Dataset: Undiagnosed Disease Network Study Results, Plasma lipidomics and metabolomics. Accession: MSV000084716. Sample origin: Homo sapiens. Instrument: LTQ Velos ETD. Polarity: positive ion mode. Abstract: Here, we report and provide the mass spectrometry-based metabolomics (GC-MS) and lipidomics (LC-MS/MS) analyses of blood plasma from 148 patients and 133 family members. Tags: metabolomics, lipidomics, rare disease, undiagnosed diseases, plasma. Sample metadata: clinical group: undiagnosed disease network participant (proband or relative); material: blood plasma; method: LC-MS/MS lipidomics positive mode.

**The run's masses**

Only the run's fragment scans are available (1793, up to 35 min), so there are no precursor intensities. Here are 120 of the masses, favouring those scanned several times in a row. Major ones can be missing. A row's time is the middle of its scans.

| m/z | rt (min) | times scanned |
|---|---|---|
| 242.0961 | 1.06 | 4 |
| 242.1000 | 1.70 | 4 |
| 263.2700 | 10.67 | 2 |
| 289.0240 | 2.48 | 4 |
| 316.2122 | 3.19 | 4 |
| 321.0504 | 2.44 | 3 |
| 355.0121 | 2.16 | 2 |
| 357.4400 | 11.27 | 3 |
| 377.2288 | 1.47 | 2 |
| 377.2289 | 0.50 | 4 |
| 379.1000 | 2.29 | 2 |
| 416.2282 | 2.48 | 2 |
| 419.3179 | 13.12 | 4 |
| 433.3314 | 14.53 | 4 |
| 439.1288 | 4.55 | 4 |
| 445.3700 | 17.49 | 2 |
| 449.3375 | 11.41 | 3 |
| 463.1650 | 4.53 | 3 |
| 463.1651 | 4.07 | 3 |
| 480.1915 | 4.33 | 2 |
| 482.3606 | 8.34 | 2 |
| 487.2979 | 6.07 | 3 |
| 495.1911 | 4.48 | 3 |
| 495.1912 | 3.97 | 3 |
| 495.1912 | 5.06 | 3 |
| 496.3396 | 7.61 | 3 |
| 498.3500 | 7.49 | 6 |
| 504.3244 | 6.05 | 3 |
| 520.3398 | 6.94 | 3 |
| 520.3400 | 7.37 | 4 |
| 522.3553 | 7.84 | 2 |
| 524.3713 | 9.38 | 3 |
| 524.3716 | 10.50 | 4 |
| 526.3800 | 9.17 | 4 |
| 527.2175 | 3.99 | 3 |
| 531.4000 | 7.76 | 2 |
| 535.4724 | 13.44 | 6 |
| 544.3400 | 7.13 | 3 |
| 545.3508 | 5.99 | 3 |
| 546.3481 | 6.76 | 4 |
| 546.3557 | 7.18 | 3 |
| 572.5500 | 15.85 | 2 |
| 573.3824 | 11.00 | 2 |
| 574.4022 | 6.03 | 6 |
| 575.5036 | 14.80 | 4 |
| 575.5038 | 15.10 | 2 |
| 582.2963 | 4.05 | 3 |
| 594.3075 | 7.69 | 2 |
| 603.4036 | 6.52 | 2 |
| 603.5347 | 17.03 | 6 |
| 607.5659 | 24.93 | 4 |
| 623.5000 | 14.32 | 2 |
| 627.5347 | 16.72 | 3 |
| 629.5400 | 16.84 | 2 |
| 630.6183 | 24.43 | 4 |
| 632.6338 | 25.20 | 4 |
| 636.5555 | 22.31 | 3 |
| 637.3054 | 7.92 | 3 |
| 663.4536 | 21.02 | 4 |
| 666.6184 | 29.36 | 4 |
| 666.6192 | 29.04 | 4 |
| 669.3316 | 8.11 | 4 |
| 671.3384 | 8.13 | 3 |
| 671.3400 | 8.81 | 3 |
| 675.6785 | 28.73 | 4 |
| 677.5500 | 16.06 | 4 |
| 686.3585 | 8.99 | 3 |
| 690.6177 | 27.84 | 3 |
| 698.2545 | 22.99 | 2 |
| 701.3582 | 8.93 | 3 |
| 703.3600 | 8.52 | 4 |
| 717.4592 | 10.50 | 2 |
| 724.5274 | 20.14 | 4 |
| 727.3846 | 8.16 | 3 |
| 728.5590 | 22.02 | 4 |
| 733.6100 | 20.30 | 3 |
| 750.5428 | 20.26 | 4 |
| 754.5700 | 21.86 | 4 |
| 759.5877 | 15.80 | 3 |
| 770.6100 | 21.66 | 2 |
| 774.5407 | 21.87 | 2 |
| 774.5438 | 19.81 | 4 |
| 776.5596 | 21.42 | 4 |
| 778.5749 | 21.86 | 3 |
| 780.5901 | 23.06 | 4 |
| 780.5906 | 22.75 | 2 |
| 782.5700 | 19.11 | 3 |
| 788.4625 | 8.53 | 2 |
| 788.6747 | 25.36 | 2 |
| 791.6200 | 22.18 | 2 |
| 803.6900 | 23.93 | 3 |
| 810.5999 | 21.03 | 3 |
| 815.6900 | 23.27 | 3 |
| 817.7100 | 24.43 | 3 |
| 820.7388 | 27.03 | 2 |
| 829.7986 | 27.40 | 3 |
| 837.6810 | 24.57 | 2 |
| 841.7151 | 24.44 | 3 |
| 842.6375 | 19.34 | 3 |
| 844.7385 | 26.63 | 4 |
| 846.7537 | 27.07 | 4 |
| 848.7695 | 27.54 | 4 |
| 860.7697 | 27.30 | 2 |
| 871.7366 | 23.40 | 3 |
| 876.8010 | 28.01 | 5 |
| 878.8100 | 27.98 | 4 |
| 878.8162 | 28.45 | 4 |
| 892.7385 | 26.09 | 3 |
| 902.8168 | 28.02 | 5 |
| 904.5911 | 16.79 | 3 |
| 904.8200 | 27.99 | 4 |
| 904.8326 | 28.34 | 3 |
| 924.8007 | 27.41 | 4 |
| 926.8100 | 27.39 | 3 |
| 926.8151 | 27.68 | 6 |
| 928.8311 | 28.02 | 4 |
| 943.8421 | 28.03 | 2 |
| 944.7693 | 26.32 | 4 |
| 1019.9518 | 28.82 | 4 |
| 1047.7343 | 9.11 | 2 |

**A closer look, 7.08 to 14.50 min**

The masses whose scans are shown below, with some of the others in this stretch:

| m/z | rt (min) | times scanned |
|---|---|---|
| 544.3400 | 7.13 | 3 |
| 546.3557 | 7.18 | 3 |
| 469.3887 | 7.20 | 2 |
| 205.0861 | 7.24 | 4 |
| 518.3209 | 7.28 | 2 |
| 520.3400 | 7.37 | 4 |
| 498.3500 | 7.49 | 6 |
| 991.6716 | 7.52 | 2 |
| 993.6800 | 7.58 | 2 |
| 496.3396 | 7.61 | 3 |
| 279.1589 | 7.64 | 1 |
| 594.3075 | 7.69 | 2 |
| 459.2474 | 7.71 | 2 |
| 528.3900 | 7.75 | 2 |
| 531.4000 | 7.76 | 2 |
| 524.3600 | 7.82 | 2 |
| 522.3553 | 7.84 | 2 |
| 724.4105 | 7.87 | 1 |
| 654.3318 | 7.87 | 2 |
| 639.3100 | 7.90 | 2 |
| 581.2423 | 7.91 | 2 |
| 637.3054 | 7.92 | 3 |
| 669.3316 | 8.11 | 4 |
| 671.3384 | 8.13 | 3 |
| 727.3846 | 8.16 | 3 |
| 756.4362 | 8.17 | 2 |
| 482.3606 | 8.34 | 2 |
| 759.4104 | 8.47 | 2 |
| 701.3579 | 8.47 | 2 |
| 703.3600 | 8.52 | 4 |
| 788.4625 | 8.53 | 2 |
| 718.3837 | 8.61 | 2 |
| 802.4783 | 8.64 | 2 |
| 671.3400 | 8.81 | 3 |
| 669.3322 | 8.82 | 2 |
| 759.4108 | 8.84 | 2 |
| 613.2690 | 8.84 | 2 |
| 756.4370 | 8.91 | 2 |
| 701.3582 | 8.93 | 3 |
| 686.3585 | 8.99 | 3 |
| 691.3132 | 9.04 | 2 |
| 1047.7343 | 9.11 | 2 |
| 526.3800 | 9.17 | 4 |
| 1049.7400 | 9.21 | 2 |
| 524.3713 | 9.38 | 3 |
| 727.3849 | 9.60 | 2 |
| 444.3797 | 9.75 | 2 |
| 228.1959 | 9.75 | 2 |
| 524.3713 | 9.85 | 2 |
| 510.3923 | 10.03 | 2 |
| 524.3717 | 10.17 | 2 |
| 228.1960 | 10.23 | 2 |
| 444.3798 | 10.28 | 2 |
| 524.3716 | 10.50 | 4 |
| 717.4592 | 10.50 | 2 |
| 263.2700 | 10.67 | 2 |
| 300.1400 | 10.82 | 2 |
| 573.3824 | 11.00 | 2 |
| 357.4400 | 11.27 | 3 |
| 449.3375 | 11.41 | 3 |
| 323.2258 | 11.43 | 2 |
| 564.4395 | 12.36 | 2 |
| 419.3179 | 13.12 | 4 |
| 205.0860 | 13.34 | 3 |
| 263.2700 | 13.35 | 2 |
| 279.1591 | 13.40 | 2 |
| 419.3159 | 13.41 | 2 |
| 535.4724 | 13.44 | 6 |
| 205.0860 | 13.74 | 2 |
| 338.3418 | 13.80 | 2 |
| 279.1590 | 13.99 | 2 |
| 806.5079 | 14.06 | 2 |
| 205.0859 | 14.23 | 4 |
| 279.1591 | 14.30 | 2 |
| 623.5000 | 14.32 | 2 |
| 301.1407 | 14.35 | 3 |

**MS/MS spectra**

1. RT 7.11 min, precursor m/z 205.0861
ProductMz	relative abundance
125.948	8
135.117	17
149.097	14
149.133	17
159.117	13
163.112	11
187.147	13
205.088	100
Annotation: Best ion formula, uncertain: C12H13O3+. This scan alone may not settle the call.

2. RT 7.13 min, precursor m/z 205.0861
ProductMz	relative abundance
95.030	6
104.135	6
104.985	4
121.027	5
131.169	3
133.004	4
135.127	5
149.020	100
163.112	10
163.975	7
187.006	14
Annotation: Best ion formula, uncertain: C12H13O3+. This scan alone may not settle the call. Much of the strong signal is not assigned to this ion.

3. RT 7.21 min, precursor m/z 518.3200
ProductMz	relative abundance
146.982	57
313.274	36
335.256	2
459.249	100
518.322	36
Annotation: A weak lead: LPC 16:0, C24H50NO7P, [M+Na]+.
Peak formulas, by exact mass:
m/z 146.982 C2H5NaO4P+
m/z 313.274 C19H37O3+
m/z 459.249 C21H41NaO7P+ (C3H9N lost)
m/z 518.322 C24H50NNaO7P+ (precursor)

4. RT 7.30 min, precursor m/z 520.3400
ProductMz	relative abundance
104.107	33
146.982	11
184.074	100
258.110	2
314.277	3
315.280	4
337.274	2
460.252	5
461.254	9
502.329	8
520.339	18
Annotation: A weak lead: LPC 18:2, C26H50NO7P, [M+H]+.
Peak formulas, by exact mass:
m/z 104.107 C5H14NO+
m/z 184.074 C5H15NO4P+
m/z 502.329 C26H49NO6P+ (H2O lost)
m/z 520.339 C26H51NO7P+ (precursor)

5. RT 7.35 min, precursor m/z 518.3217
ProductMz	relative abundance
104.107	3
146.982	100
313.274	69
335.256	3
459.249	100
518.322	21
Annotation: A weak lead: LPC 16:0, C24H50NO7P, [M+Na]+.
Peak formulas, by exact mass:
m/z 146.982 C2H5NaO4P+
m/z 313.274 C19H37O3+
m/z 459.249 C21H41NaO7P+ (C3H9N lost)
m/z 518.322 C24H50NNaO7P+ (precursor)

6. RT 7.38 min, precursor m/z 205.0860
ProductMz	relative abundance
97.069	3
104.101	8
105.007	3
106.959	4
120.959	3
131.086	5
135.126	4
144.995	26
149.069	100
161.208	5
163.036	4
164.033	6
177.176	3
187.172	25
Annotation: Best ion formula, uncertain: C12H13O3+. This scan alone may not settle the call. Much of the strong signal is not assigned to this ion.

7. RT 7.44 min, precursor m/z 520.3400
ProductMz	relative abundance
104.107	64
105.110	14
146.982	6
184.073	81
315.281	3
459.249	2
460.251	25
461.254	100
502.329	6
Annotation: The ion is C26H51NO7P+.
Peak formulas, by exact mass:
m/z 104.107 C5H14NO+
m/z 184.073 C5H15NO4P+
m/z 502.329 C26H49NO6P+ (H2O lost)

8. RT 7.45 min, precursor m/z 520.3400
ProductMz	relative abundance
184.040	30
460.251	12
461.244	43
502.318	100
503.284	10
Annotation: The ion is C26H51NO7P+. This scan alone may not settle the call. Much of the strong signal is not assigned to this ion.

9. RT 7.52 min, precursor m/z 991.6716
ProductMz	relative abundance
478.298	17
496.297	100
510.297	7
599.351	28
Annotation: The ion is C48H101N2O14P2+. This scan alone may not settle the call.

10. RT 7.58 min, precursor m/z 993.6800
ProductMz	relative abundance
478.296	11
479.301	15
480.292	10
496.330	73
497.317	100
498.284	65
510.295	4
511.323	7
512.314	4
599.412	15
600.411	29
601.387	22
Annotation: Best ion formula, uncertain: C48H101N2O14P2+. The selected precursor is its M+2 isotope peak.

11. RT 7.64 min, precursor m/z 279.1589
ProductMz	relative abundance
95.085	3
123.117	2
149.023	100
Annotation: [M+H]+ of C16H22O4; a weak lead is Dibutyl phthalate, CCCCOC(=O)c1ccccc1C(=O)OCCCC or something close to it.
Peak formulas, by exact mass:
m/z 149.023 C8H5O3+

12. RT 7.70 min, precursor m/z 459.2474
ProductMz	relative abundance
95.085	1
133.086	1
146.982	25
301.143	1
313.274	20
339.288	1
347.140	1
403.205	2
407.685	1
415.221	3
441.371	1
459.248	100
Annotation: [M+Na]+ of C21H41O7P; a weak lead is C=COP(=O)(O)OCC(O)COC(=O)CCCCCCCCCCCCCCC or something close to it.
Peak formulas, by exact mass:
m/z 146.982 C2H5NaO4P+
m/z 313.274 C19H37O3+
m/z 415.221 C19H37NaO6P+ (C2H4O lost)
m/z 459.248 C21H41NaO7P+ (precursor)
Structure candidates for C21H41O7P [M+Na]+, most likely first:
C=COP(=O)(O)OCC(O)COC(=O)CCCCCCCCCCCCCCC (25%)
CCCCCCCCCCCCCCCC(=O)OCC(O)COP1(=O)OCCO1 (in silico) (10%)
something else (65%)

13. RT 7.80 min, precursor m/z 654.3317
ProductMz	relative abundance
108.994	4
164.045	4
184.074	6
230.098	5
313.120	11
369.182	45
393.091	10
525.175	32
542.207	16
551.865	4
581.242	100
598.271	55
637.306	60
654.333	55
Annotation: Best ion formula, uncertain: C33H54NO8P2+. This scan alone may not settle the call.
Peak formulas, by exact mass:
m/z 184.074 C5H15NO4P+
m/z 313.120 C15H22O5P+
m/z 369.182 C19H30O5P+
m/z 542.207 C25H38NO8P2+
m/z 581.242 C29H43O8P2+ (C4H11N lost)
m/z 598.271 C29H46NO8P2+ (C4H8 lost)
m/z 637.306 C33H51O8P2+ (NH3 lost)
m/z 654.333 C33H54NO8P2+ (precursor)

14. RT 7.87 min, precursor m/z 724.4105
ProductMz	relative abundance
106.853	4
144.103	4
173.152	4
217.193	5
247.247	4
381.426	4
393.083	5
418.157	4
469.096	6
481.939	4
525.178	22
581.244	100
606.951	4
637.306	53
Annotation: Best formula C40H50FN9O3 as [M+H]+; not identified further.
Peak formulas, by exact mass:
m/z 144.103 C7H14NO2+
m/z 525.178 C27H22FN8O3+
m/z 581.244 C31H30FN8O3+
m/z 637.306 C35H38FN8O3+ (C5H13N lost)

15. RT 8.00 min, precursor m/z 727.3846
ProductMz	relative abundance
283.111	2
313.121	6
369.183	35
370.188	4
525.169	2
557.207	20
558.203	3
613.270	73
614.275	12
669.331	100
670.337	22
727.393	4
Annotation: Level 4: C38H47FN10O4 | [M+H]+.
Peak formulas, by exact mass:
m/z 557.207 C28H26FN8O4+
m/z 613.270 C32H34FN8O4+
m/z 669.331 C36H42FN8O4+ (C2H6N2 lost)
m/z 727.393 C38H48FN10O4+ (precursor)

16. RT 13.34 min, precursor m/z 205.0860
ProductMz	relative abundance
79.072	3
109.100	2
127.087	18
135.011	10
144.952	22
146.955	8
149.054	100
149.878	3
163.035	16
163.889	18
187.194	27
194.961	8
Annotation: Best ion formula, uncertain: C12H13O3+. This scan alone may not settle the call. Much of the strong signal is not assigned to this ion.

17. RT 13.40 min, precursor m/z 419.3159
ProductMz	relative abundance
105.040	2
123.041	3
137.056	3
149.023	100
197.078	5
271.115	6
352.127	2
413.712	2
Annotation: [M+H]+ of C26H42O4; a weak lead is Diisononyl phthalate, CC(C)CCCCCCOC(=O)c1ccccc1C(=O)OCCCCCCC(C)C or something close to it. Likely class: Benzene and substituted derivatives. This scan alone may not settle the call.
Peak formulas, by exact mass:
m/z 149.023 C8H5O3+

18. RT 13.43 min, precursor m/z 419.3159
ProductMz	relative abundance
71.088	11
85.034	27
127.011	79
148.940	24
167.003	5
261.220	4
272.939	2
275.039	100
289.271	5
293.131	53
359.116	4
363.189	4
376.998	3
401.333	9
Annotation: The ion is C26H43O4+. This scan alone may not settle the call. Much of the strong signal is not assigned to this ion.

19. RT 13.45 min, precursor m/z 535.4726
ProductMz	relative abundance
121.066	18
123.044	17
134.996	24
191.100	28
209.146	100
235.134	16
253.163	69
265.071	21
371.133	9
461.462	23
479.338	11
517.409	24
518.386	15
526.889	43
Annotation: The ion is C34H63O4+. This scan alone may not settle the call. Much of the strong signal is not assigned to this ion.

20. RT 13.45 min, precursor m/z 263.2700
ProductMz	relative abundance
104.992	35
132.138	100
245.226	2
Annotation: Best ion formula, uncertain: C14H35N2O2+. This scan alone may not settle the call.
Peak formulas, by exact mass:
m/z 132.138 C7H18NO+

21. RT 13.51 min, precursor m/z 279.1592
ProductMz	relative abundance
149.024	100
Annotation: [M+H]+ of C16H22O4; a weak lead is Dibutyl phthalate, CCCCOC(=O)c1ccccc1C(=O)OCCCC or something close to it.
Peak formulas, by exact mass:
m/z 149.024 C8H5O3+

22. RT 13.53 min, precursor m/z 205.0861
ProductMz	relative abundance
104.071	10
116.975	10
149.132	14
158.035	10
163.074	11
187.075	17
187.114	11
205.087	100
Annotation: Best ion formula, uncertain: C12H13O3+.

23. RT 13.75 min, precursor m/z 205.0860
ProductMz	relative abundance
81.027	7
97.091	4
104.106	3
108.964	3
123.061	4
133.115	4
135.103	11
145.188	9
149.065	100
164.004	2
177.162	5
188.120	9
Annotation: Best ion formula, uncertain: C12H13O3+. This scan alone may not settle the call. Much of the strong signal is not assigned to this ion.

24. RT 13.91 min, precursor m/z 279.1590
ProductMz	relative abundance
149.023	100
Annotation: Likely formula C16H22O4 ([M+H]+, ion C16H23O4+).
Peak formulas, by exact mass:
m/z 149.023 C8H5O3+
Structure candidates for C16H22O4 [M+H]+, most likely first:
Dibutyl phthalate, CCCCOC(=O)c1ccccc1C(=O)OCCCC (32%)
Octyl hydrogen phthalate, CCCCCCCCOC(=O)c1ccccc1C(=O)O (8%)
Diisobutyl phthalate, CC(C)COC(=O)c1ccccc1C(=O)OCC(C)C (7%)
something else (53%)

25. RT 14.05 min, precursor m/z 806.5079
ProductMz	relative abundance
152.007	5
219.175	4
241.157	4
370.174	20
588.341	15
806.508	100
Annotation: [M+Na]+ of C48H69N3O6; a weak lead is CC(C)Cc1cc(Cn2c(=O)n(Cc3cc(CC(C)C)c(O)c(C(C)(C)C)c3)c(=O)n(Cc3cc(CC(C)C)c(O)c(C(C)(C)C)c3)c2=O)cc(C(C)(C)C)c1O or something close to it.
Peak formulas, by exact mass:
m/z 152.007 C3H3N3NaO3+
m/z 219.175 C15H23O+
m/z 241.157 C15H22NaO+
m/z 370.174 C18H25N3NaO4+
m/z 588.341 C33H47N3NaO5+
m/z 806.508 C48H69N3NaO6+ (precursor)

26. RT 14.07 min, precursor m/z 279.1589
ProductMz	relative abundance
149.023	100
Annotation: Likely formula C16H22O4 ([M+H]+, ion C16H23O4+).
Peak formulas, by exact mass:
m/z 149.023 C8H5O3+
Structure candidates for C16H22O4 [M+H]+, most likely first:
Dibutyl phthalate, CCCCOC(=O)c1ccccc1C(=O)OCCCC (27%)
Diisobutyl phthalate, CC(C)COC(=O)c1ccccc1C(=O)OCC(C)C (5%)
Octyl hydrogen phthalate, CCCCCCCCOC(=O)c1ccccc1C(=O)O (4%)
something else (64%)

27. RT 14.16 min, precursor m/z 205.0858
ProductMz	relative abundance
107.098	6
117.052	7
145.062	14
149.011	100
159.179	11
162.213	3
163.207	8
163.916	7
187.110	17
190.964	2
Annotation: Best ion formula, uncertain: C12H13O3+. This scan alone may not settle the call. Much of the strong signal is not assigned to this ion.

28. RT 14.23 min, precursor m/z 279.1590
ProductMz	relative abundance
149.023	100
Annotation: Likely formula C16H22O4 ([M+H]+, ion C16H23O4+).
Peak formulas, by exact mass:
m/z 149.023 C8H5O3+
Structure candidates for C16H22O4 [M+H]+, most likely first:
Dibutyl phthalate, CCCCOC(=O)c1ccccc1C(=O)OCCCC (27%)
Diisobutyl phthalate, CC(C)COC(=O)c1ccccc1C(=O)OCC(C)C (6%)
Octyl hydrogen phthalate, CCCCCCCCOC(=O)c1ccccc1C(=O)O (4%)
something else (63%)

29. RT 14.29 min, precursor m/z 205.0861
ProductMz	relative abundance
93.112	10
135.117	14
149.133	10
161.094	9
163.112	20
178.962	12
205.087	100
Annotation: Best ion formula, uncertain: C12H13O3+. This scan alone may not settle the call.

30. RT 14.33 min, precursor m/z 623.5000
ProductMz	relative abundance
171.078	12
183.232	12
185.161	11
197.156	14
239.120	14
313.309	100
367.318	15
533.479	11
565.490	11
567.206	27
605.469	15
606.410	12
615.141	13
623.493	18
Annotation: Not annotated.

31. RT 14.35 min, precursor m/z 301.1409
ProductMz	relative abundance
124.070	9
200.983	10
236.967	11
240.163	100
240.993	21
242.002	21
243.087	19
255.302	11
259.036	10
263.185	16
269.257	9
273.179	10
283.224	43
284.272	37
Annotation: The ion is C16H22NaO4+. Another ion of the same compound would help confirm this. Much of the strong signal is not assigned to this ion.

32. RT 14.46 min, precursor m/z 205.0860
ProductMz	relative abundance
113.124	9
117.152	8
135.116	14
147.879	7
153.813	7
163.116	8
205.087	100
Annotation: Best ion formula, uncertain: C12H13O3+. This scan alone may not settle the call.

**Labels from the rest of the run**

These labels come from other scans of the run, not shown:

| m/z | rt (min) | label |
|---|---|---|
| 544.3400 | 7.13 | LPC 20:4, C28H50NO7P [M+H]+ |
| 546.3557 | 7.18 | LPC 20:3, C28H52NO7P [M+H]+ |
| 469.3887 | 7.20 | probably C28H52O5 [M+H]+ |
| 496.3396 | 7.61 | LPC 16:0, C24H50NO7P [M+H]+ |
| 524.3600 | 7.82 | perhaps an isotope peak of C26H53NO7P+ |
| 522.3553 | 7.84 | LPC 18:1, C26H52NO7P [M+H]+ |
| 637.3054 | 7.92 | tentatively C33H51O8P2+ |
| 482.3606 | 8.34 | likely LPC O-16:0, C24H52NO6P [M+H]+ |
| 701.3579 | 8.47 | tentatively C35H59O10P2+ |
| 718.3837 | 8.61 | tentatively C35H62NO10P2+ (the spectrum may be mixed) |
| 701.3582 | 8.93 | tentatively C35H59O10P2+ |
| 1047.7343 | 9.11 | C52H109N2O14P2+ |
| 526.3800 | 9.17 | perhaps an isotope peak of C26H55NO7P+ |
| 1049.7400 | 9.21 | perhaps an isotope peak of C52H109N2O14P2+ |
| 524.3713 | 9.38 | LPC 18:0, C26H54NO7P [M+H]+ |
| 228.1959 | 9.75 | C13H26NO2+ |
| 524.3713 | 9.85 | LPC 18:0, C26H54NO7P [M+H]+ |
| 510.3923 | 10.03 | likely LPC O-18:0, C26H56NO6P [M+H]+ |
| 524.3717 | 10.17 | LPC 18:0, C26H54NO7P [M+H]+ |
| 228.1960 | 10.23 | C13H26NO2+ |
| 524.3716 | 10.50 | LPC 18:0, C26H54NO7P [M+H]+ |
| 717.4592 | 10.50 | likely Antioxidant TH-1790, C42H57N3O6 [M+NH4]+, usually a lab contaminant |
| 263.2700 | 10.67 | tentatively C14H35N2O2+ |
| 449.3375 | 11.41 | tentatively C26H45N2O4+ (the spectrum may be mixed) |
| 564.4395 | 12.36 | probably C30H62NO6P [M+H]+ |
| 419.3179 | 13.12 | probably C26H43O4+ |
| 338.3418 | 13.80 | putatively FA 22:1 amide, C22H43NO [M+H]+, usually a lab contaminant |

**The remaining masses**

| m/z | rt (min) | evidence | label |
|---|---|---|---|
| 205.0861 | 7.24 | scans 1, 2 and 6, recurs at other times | tentatively C12H13O3+ (perhaps background, or a peak's tail) |
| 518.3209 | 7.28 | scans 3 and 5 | tentatively LPC 16:0, C24H50NO7P [M+Na]+ |
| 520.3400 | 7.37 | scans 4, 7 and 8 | tentatively LPC 18:2, C26H50NO7P [M+H]+ |
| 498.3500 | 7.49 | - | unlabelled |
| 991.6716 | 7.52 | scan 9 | probably C48H101N2O14P2+ |
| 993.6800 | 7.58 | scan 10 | perhaps an isotope peak of C48H101N2O14P2+ |
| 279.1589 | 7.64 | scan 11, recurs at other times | tentatively Dibutyl phthalate or an isomer, C16H22O4 [M+H]+, usually a lab contaminant (perhaps background, or a peak's tail) |
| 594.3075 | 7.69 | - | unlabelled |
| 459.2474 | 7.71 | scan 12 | tentatively C=COP(=O)(O)OCC(O)COC(=O)CCCCCCCCCCCCCCC or an isomer, C21H41O7P [M+Na]+ |
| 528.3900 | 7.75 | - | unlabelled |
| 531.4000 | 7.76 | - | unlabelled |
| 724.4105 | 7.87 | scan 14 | probably C40H50FN9O3 [M+H]+ |
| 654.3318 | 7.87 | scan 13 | tentatively C33H54NO8P2+ |
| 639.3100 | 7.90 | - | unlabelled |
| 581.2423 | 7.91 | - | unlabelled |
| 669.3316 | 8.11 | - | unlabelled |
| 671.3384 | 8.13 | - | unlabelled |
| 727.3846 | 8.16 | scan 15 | probably C38H47FN10O4 [M+H]+ |
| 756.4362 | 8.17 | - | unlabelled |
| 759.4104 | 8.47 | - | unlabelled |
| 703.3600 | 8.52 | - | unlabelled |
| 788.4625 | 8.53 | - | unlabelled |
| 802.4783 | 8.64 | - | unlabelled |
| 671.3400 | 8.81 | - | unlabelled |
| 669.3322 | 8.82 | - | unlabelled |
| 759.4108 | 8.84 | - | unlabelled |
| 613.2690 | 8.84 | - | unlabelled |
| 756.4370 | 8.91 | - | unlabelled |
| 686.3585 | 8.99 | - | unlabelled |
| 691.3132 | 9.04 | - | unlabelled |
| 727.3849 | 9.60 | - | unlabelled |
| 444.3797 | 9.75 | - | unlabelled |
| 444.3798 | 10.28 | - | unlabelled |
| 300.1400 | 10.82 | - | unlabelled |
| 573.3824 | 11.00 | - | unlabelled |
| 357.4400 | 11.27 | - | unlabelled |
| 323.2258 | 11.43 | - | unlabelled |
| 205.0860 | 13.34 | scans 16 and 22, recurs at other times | tentatively C12H13O3+ (the spectrum may be mixed) (perhaps background, or a peak's tail) |
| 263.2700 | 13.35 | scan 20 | tentatively C14H35N2O2+ |
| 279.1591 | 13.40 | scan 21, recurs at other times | tentatively Dibutyl phthalate or an isomer, C16H22O4 [M+H]+, usually a lab contaminant (perhaps background, or a peak's tail) |
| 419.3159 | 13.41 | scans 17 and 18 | tentatively Diisononyl phthalate or an isomer, C26H42O4 [M+H]+, usually a lab contaminant |
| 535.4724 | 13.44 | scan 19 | probably C34H63O4+ (the spectrum may be mixed) |
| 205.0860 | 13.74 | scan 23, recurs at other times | tentatively C12H13O3+ (the spectrum may be mixed) (perhaps background, or a peak's tail) |
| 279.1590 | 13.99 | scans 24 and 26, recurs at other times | probably C16H22O4 [M+H]+ (perhaps background, or a peak's tail) |
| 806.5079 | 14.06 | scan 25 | tentatively CC(C)Cc1cc(Cn2c(=O)n(Cc3cc(CC(C)C)c(O)c(C(C)(C)C)c3)c(=O)n(Cc3cc(CC(C)C)c(O)c(C(C)(C)C)c3)c2=O)cc(C(C)(C)C)c1O or an isomer, C48H69N3O6 [M+Na]+, usually a lab contaminant |
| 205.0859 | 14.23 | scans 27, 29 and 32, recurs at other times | tentatively C12H13O3+ (the spectrum may be mixed) (perhaps background, or a peak's tail) |
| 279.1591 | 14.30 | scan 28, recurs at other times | probably C16H22O4 [M+H]+ (perhaps background, or a peak's tail) |
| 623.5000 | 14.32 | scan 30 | unlabelled |
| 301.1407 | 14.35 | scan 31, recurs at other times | probably C16H22NaO4+ (the spectrum may be mixed) (perhaps background, or a peak's tail) |